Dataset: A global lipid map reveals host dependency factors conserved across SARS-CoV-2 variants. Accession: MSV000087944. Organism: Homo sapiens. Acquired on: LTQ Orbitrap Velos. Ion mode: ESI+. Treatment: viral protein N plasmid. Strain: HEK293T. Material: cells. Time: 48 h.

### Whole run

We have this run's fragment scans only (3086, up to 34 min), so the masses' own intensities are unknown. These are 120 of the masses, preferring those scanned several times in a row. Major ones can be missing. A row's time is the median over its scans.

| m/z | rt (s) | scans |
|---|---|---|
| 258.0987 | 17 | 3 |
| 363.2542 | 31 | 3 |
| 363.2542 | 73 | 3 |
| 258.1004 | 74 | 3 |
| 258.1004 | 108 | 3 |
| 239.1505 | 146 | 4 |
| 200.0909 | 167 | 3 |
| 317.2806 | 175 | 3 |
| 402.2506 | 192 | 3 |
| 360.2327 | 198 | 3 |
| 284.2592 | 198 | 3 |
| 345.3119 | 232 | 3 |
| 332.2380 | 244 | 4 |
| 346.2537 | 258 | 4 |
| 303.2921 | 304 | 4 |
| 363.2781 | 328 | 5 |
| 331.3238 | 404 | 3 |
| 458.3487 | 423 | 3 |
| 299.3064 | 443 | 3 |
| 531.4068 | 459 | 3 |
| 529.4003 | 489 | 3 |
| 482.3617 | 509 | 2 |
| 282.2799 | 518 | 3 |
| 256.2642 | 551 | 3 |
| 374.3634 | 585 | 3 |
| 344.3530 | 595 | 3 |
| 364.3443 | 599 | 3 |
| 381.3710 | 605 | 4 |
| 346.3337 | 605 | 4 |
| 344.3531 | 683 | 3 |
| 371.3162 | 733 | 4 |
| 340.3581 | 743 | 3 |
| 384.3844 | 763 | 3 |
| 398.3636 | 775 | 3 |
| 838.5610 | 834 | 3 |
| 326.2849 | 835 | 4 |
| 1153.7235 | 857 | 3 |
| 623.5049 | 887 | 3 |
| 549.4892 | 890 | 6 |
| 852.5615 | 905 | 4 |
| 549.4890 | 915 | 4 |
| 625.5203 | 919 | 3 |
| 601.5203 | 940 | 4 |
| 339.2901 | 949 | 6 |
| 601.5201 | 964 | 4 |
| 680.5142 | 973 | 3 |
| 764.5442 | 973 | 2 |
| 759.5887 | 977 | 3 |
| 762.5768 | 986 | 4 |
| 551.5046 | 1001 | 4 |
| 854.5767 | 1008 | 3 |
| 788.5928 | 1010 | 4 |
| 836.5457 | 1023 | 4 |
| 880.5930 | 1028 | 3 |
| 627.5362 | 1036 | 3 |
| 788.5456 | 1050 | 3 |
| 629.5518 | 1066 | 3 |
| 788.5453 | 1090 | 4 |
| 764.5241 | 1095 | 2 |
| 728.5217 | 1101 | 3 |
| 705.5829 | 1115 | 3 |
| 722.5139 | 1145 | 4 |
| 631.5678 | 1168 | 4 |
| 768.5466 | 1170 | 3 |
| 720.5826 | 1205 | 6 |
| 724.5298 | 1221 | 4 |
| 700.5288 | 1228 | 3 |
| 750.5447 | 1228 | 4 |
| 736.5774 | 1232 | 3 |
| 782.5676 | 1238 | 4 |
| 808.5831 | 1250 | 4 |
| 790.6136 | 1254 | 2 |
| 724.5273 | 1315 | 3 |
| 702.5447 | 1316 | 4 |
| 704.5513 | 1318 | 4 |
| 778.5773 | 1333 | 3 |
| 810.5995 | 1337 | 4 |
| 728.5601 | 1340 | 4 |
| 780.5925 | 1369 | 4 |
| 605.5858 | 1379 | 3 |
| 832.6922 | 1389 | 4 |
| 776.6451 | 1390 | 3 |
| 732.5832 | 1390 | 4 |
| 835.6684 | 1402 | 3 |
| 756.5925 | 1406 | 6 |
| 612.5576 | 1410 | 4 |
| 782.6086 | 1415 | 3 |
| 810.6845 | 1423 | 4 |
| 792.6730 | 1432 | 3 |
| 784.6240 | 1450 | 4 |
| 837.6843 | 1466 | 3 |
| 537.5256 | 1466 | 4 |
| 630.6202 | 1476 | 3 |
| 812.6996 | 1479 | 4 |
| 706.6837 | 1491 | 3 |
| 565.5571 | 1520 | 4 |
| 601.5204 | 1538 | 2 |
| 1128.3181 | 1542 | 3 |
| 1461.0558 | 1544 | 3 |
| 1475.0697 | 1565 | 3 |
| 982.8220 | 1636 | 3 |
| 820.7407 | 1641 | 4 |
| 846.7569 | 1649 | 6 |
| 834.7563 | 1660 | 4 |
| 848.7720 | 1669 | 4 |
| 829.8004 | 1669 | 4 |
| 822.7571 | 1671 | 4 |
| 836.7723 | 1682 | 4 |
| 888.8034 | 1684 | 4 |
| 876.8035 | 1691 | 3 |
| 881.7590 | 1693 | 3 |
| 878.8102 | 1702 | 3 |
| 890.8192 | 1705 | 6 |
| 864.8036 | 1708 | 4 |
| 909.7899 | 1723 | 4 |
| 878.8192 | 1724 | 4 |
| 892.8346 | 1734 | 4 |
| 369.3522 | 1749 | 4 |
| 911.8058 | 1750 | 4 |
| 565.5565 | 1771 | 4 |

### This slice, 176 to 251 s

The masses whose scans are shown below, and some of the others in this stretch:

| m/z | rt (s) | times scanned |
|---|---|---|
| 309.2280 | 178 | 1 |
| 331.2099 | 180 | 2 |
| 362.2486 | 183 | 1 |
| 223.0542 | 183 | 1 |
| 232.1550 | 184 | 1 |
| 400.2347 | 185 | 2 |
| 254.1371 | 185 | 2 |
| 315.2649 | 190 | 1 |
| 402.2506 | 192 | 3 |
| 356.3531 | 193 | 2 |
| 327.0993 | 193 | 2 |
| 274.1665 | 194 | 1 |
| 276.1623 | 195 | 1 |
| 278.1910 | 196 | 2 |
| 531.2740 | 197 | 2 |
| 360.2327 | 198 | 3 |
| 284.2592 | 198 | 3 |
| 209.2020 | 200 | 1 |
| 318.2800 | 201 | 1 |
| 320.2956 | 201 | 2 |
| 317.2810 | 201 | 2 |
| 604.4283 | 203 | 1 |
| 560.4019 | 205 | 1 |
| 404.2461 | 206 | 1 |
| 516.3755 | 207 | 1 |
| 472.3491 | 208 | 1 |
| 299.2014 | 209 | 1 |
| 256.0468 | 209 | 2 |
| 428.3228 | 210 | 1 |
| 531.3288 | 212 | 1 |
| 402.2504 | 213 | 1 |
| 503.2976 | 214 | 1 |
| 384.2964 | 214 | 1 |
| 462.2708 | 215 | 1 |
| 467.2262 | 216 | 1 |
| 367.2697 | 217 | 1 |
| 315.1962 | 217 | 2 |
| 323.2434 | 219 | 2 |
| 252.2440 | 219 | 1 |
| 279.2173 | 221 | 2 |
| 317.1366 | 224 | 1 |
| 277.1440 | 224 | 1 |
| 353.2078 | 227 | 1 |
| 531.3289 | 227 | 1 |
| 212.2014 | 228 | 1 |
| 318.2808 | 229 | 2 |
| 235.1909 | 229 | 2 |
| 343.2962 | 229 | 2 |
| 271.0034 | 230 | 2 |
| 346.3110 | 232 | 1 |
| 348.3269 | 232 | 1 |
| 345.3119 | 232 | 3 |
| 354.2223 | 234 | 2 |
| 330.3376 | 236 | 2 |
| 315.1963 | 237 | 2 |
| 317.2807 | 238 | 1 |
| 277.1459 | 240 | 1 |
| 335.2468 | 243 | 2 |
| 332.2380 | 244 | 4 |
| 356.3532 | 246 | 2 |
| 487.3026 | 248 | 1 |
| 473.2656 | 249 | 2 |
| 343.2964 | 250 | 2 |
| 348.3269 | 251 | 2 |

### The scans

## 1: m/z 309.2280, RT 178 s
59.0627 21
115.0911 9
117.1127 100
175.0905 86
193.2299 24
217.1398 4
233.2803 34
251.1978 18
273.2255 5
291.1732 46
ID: Ion formula probably C15H33O6+. A better scan would help confirm this. Much of the strong signal is not assigned to this ion.

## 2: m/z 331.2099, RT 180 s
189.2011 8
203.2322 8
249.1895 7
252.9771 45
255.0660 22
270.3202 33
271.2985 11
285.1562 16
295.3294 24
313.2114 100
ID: Ion formula probably C15H32NaO6+. This ion alone may not settle the call. Much of the strong signal is not assigned to this ion.

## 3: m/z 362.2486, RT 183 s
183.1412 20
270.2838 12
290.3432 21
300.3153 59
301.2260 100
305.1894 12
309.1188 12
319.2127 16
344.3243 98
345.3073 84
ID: Ion formula probably C25H32NO+. A better scan would help confirm this. Much of the strong signal is not assigned to this ion.

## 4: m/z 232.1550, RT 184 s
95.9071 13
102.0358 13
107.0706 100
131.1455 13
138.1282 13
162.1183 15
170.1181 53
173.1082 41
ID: Composition C11H22NO4+; not identified further. A better scan would help confirm this. Confidence 0.94.

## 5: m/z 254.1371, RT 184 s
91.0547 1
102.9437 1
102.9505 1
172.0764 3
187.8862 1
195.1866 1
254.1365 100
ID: Ion formula probably C11H21NNaO4+. This ion alone may not settle the call.

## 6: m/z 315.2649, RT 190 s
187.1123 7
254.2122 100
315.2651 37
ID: Candidate ion formulas, none certain: C17H35N2O3+ 0.13.

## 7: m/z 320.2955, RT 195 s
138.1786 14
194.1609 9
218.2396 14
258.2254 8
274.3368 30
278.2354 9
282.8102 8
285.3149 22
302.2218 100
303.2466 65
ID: Ion formula probably C21H38NO+. A better scan would help confirm this. Much of the strong signal is not assigned to this ion.

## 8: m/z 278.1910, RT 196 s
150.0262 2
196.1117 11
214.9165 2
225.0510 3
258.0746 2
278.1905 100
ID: Composition C20H24N+; not identified further. Confidence 0.96.

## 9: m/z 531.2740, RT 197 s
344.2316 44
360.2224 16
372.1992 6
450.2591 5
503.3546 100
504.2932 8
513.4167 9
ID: Composition C30H31N10+; not identified further. A better scan would help confirm this. Much of the strong signal is not assigned to this ion.

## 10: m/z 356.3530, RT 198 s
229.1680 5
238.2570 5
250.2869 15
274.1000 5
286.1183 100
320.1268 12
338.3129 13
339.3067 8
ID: Composition C22H46NO2+; not identified further. Much of the strong signal is not assigned to this ion.

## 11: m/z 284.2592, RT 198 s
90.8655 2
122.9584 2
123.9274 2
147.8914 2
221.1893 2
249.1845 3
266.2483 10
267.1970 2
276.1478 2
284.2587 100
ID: Composition C17H34NO2+; not identified further.

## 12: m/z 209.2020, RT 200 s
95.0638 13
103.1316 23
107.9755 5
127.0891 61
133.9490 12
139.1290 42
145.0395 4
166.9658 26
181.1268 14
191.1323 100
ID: Ion formula probably C13H25N2+. A better scan would help confirm this. Much of the strong signal is not assigned to this ion.

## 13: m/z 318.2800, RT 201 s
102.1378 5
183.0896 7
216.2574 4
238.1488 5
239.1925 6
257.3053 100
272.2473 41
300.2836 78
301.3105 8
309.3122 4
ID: Ion formula probably C21H36NO+. Much of the strong signal is not assigned to this ion.

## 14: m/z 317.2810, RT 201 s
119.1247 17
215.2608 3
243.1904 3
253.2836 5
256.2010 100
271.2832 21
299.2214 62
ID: Composition C17H37N2O3+; not identified further. A better scan would help confirm this.

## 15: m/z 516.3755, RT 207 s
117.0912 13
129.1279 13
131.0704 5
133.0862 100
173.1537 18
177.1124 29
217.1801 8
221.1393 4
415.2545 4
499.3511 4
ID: [M+NH4]+ of C24H50O10; best candidate, uncertain: CCCCCCOCCOCCOCCOCCOCCOCCOCCOCCOCCO. Confidence 0.61. Class: Organooxygen compounds.
Ranked candidates for C24H50O10 [M+NH4]+:
  CCCCCCOCCOCCOCCOCCOCCOCCOCCOCCOCCO 0.61
  CCC(C)CCOCCOCCOCCOCCOCCOCCOCCOCCOCCO (in silico) 0.03
  something else 0.36

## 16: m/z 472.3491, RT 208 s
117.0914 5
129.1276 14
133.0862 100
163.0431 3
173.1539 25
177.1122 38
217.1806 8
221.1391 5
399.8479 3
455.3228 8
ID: Assigned ions: 177.1122 C8H17O4+, 133.0862 C6H13O3+. [M+NH4]+ of C22H46O9; best candidate, uncertain: CCCCCCOCCOCCOCCOCCOCCOCCOCCOCCO. Confidence 0.64. Class: Organooxygen compounds.
Ranked candidates for C22H46O9 [M+NH4]+:
  CCCCCCOCCOCCOCCOCCOCCOCCOCCOCCO 0.64
  CCC(C)CCOCCOCCOCCOCCOCCOCCOCCOCCO 0.08
  something else 0.28

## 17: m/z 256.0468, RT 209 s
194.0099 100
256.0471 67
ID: Ion C11H14NO2S2+, likely [M+H]+ of C11H13NO2S2; structure open. Confidence 0.98.
Ranked candidates for C11H13NO2S2 [M+H]+:
  2-[2-(1,3-benzothiazol-2-ylsulfanyl)ethoxy]ethanol, OCCOCCSc1nc2ccccc2s1 0.48
  something else 0.52

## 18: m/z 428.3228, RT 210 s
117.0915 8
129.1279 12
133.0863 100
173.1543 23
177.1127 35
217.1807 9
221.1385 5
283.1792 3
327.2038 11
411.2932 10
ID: [M+NH4]+ of C20H42O8; best candidate, uncertain: CCCCCCOCCOCCOCCOCCOCCOCCOCCO. Confidence 0.51. Class: Organooxygen compounds.
Ranked candidates for C20H42O8 [M+NH4]+:
  CCCCCCOCCOCCOCCOCCOCCOCCOCCO 0.51
  CCC(C)CCOCCOCCOCCOCCOCCOCCOCCO 0.10
  CC(C)(C)CCOCCOCCOCCOCCOCCOCCOCCO 0.06
  CCCC(C)COCCOCCOCCOCCOCCOCCOCCO 0.03
  something else 0.30

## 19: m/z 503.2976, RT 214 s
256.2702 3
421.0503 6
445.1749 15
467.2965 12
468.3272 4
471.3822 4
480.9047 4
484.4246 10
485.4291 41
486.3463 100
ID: Ion formula probably C24H43N2O9+. This ion alone may not settle the call. Much of the strong signal is not assigned to this ion.

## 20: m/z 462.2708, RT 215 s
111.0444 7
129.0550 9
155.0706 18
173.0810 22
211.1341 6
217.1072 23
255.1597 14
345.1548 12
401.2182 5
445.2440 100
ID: Fragment formulas: 445.2440 C22H37O9+, 217.1072 C10H17O5+, 173.0810 C8H13O4+, 155.0706 C8H11O3+. Ion C22H40NO9+, likely [M+NH4]+ of C22H36O9; structure open. Confidence 0.82.

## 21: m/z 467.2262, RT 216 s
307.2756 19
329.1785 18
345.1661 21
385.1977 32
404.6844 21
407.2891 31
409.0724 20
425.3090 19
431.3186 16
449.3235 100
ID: Elutes with scan 20, and the two masses fit one molecule, C22H36O9, as [M+NH4]+ there and [M+Na]+ here. So this ion is probably C22H36NaO9+.

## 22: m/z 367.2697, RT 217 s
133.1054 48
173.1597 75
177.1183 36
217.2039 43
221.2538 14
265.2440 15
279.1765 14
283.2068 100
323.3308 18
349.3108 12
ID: Composition C18H39O7+; not identified further. A better scan would help confirm this. Much of the strong signal is not assigned to this ion.

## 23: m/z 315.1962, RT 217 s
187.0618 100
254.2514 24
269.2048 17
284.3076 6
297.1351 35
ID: Ion formula probably C20H27O3+. A better scan would help confirm this. Much of the strong signal is not assigned to this ion.

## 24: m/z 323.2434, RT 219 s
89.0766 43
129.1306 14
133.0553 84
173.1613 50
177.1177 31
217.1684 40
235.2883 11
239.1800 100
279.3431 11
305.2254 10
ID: Composition C16H35O6+; not identified further. A better scan would help confirm this. Much of the strong signal is not assigned to this ion.

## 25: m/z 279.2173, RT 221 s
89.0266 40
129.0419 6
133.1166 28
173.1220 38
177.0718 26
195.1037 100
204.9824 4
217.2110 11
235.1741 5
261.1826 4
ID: Composition C14H31O5+; not identified further. A better scan would help confirm this. Much of the strong signal is not assigned to this ion.

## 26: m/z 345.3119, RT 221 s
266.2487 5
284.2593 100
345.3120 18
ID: Ion formula probably C19H41N2O3+. Confidence 0.54.
Ranked candidates for C19H40N2O3 [M+H]+:
  C[N+](C)([O-])CCCNC(=O)CCCCCCCCCCCCCO (in silico) 0.13
  something else 0.87

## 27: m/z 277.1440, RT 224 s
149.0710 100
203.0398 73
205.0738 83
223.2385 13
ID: Composition C16H21O4+; not identified further. A better scan would help confirm this. Much of the strong signal is not assigned to this ion.

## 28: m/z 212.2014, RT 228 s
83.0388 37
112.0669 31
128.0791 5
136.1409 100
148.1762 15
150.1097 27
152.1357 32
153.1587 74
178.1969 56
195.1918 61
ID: Ion formula probably C13H26NO+. Much of the strong signal is not assigned to this ion.

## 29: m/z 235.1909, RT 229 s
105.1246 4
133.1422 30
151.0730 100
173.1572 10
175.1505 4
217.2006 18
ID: Ion formula probably C12H27O4+. A better scan would help confirm this. Much of the strong signal is not assigned to this ion.

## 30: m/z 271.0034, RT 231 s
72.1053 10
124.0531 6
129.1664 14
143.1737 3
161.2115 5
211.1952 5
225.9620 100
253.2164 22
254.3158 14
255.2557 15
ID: Reads as inorganic or metal-containing ion. A better scan would help confirm this. Confidence 0.78.

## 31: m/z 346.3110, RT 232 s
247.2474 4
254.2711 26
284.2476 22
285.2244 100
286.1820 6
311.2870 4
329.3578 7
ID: Composition C23H40NO+; not identified further. A better scan would help confirm this. Much of the strong signal is not assigned to this ion.

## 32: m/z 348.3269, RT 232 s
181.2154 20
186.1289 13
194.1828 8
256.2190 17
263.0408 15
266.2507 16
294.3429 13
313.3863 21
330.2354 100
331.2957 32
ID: Ion formula probably C23H42NO+. Much of the strong signal is not assigned to this ion.

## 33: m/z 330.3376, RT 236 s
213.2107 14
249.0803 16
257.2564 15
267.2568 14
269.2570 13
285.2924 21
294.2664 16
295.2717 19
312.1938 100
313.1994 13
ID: Ion formula probably C20H44NO2+. Much of the strong signal is not assigned to this ion.

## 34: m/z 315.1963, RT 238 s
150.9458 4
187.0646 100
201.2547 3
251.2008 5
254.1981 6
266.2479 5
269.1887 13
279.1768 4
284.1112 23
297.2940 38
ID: Composition C20H27O3+; not identified further. A better scan would help confirm this. Much of the strong signal is not assigned to this ion.

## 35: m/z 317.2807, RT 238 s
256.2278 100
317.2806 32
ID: Ion formula probably C17H37N2O3+. Confidence 0.60.

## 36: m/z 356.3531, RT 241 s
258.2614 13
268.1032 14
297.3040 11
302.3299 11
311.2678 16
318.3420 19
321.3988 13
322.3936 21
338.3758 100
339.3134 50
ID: Ion formula probably C22H46NO2+. Much of the strong signal is not assigned to this ion.

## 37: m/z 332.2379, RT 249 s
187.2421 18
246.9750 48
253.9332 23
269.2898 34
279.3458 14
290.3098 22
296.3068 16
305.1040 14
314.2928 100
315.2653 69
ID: Ion formula probably C24H30N+. A better scan would help confirm this. Much of the strong signal is not assigned to this ion.

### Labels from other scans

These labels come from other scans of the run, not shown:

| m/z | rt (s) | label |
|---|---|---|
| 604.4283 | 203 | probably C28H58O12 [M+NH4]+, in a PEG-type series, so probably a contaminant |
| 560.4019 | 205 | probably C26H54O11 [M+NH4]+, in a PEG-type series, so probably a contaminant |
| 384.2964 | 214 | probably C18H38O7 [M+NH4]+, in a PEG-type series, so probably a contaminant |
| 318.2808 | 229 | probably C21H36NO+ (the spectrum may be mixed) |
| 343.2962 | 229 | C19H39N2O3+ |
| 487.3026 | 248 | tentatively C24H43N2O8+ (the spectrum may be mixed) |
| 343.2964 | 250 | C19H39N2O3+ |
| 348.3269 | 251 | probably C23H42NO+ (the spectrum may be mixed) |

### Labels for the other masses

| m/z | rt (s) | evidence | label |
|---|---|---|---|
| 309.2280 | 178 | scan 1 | tentatively C15H33O6+ (the spectrum may be mixed) |
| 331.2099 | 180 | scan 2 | tentatively C15H32NaO6+ (the spectrum may be mixed) |
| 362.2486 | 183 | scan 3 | tentatively C25H32NO+ (the spectrum may be mixed) |
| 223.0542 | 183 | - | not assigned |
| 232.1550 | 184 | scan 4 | probably C11H22NO4+ |
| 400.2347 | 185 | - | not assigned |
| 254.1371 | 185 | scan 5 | tentatively C11H21NNaO4+ |
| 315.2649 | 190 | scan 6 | not assigned |
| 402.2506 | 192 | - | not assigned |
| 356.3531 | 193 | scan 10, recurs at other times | probably C22H46NO2+ (the spectrum may be mixed) (perhaps background, or a peak's tail) |
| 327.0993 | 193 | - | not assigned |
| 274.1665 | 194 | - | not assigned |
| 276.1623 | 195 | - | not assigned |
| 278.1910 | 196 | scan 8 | C20H24N+ |
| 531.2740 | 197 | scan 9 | probably C30H31N10+ (the spectrum may be mixed) |
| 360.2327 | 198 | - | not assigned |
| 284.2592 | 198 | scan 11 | probably C17H34NO2+ |
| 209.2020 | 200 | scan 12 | tentatively C13H25N2+ (the spectrum may be mixed) |
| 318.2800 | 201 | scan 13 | tentatively C21H36NO+ (the spectrum may be mixed) |
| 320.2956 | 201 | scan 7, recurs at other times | tentatively C21H38NO+ (the spectrum may be mixed) (perhaps background, or a peak's tail) |
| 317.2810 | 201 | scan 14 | probably C17H37N2O3+ |
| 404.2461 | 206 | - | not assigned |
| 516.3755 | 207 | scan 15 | tentatively CCCCCCOCCOCCOCCOCCOCCOCCOCCOCCOCCO, C24H50O10 [M+NH4]+, usually a lab contaminant |
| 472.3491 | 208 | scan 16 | tentatively CCCCCCOCCOCCOCCOCCOCCOCCOCCOCCO, C22H46O9 [M+NH4]+, usually a lab contaminant |
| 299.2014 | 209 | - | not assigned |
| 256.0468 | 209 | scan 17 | probably C11H13NO2S2 [M+H]+ |
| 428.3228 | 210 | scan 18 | tentatively CCCCCCOCCOCCOCCOCCOCCOCCOCCO, C20H42O8 [M+NH4]+, usually a lab contaminant |
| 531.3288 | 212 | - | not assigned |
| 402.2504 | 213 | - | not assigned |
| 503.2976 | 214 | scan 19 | tentatively C24H43N2O9+ (the spectrum may be mixed) |
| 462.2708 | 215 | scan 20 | probably C22H36O9 [M+NH4]+ |
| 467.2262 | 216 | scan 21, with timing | probably [M+Na]+ of the molecule that gives 462.2708 (C22H36O9) |
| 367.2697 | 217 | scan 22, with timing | probably [M+H]+ of the molecule that gives 384.2964 (C18H38O7), in a PEG-type series, so probably a contaminant |
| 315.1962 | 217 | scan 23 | tentatively C20H27O3+ (the spectrum may be mixed) |
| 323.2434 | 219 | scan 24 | probably C16H35O6+ (the spectrum may be mixed) |
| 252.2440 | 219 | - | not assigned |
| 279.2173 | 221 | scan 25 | probably C14H31O5+ (the spectrum may be mixed) |
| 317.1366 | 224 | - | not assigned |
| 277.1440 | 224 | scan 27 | probably C16H21O4+ (the spectrum may be mixed) |
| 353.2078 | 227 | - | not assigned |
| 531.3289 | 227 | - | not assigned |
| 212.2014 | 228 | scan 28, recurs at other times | tentatively C13H26NO+ (the spectrum may be mixed) (perhaps background, or a peak's tail) |
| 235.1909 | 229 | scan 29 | tentatively C12H27O4+ (the spectrum may be mixed) |
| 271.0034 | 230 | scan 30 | probably an inorganic or metal-containing ion |
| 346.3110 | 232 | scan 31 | probably C23H40NO+ (the spectrum may be mixed) |
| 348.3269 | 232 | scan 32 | tentatively C23H42NO+ (the spectrum may be mixed) |
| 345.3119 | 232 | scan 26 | tentatively C19H41N2O3+ |
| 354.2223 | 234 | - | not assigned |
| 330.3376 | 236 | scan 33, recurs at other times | tentatively C20H44NO2+ (the spectrum may be mixed) (perhaps background, or a peak's tail) |
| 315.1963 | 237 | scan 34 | probably C20H27O3+ (the spectrum may be mixed) |
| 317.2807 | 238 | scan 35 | tentatively C17H37N2O3+ |
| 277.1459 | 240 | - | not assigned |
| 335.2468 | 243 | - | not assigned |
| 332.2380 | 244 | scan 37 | tentatively C24H30N+ (the spectrum may be mixed) |
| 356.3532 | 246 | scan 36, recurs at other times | tentatively C22H46NO2+ (the spectrum may be mixed) (perhaps background, or a peak's tail) |
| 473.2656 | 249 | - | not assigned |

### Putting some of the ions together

- At 214 s, 2 masses probably come from one molecule, C18H38O7, in a PEG-type series, so probably a contaminant: 384.2964 [M+NH4]+ and 367.2697 [M+H]+.
- At 215 s, 2 masses probably come from one molecule, C22H36O9: 462.2708 [M+NH4]+ and 467.2262 [M+Na]+.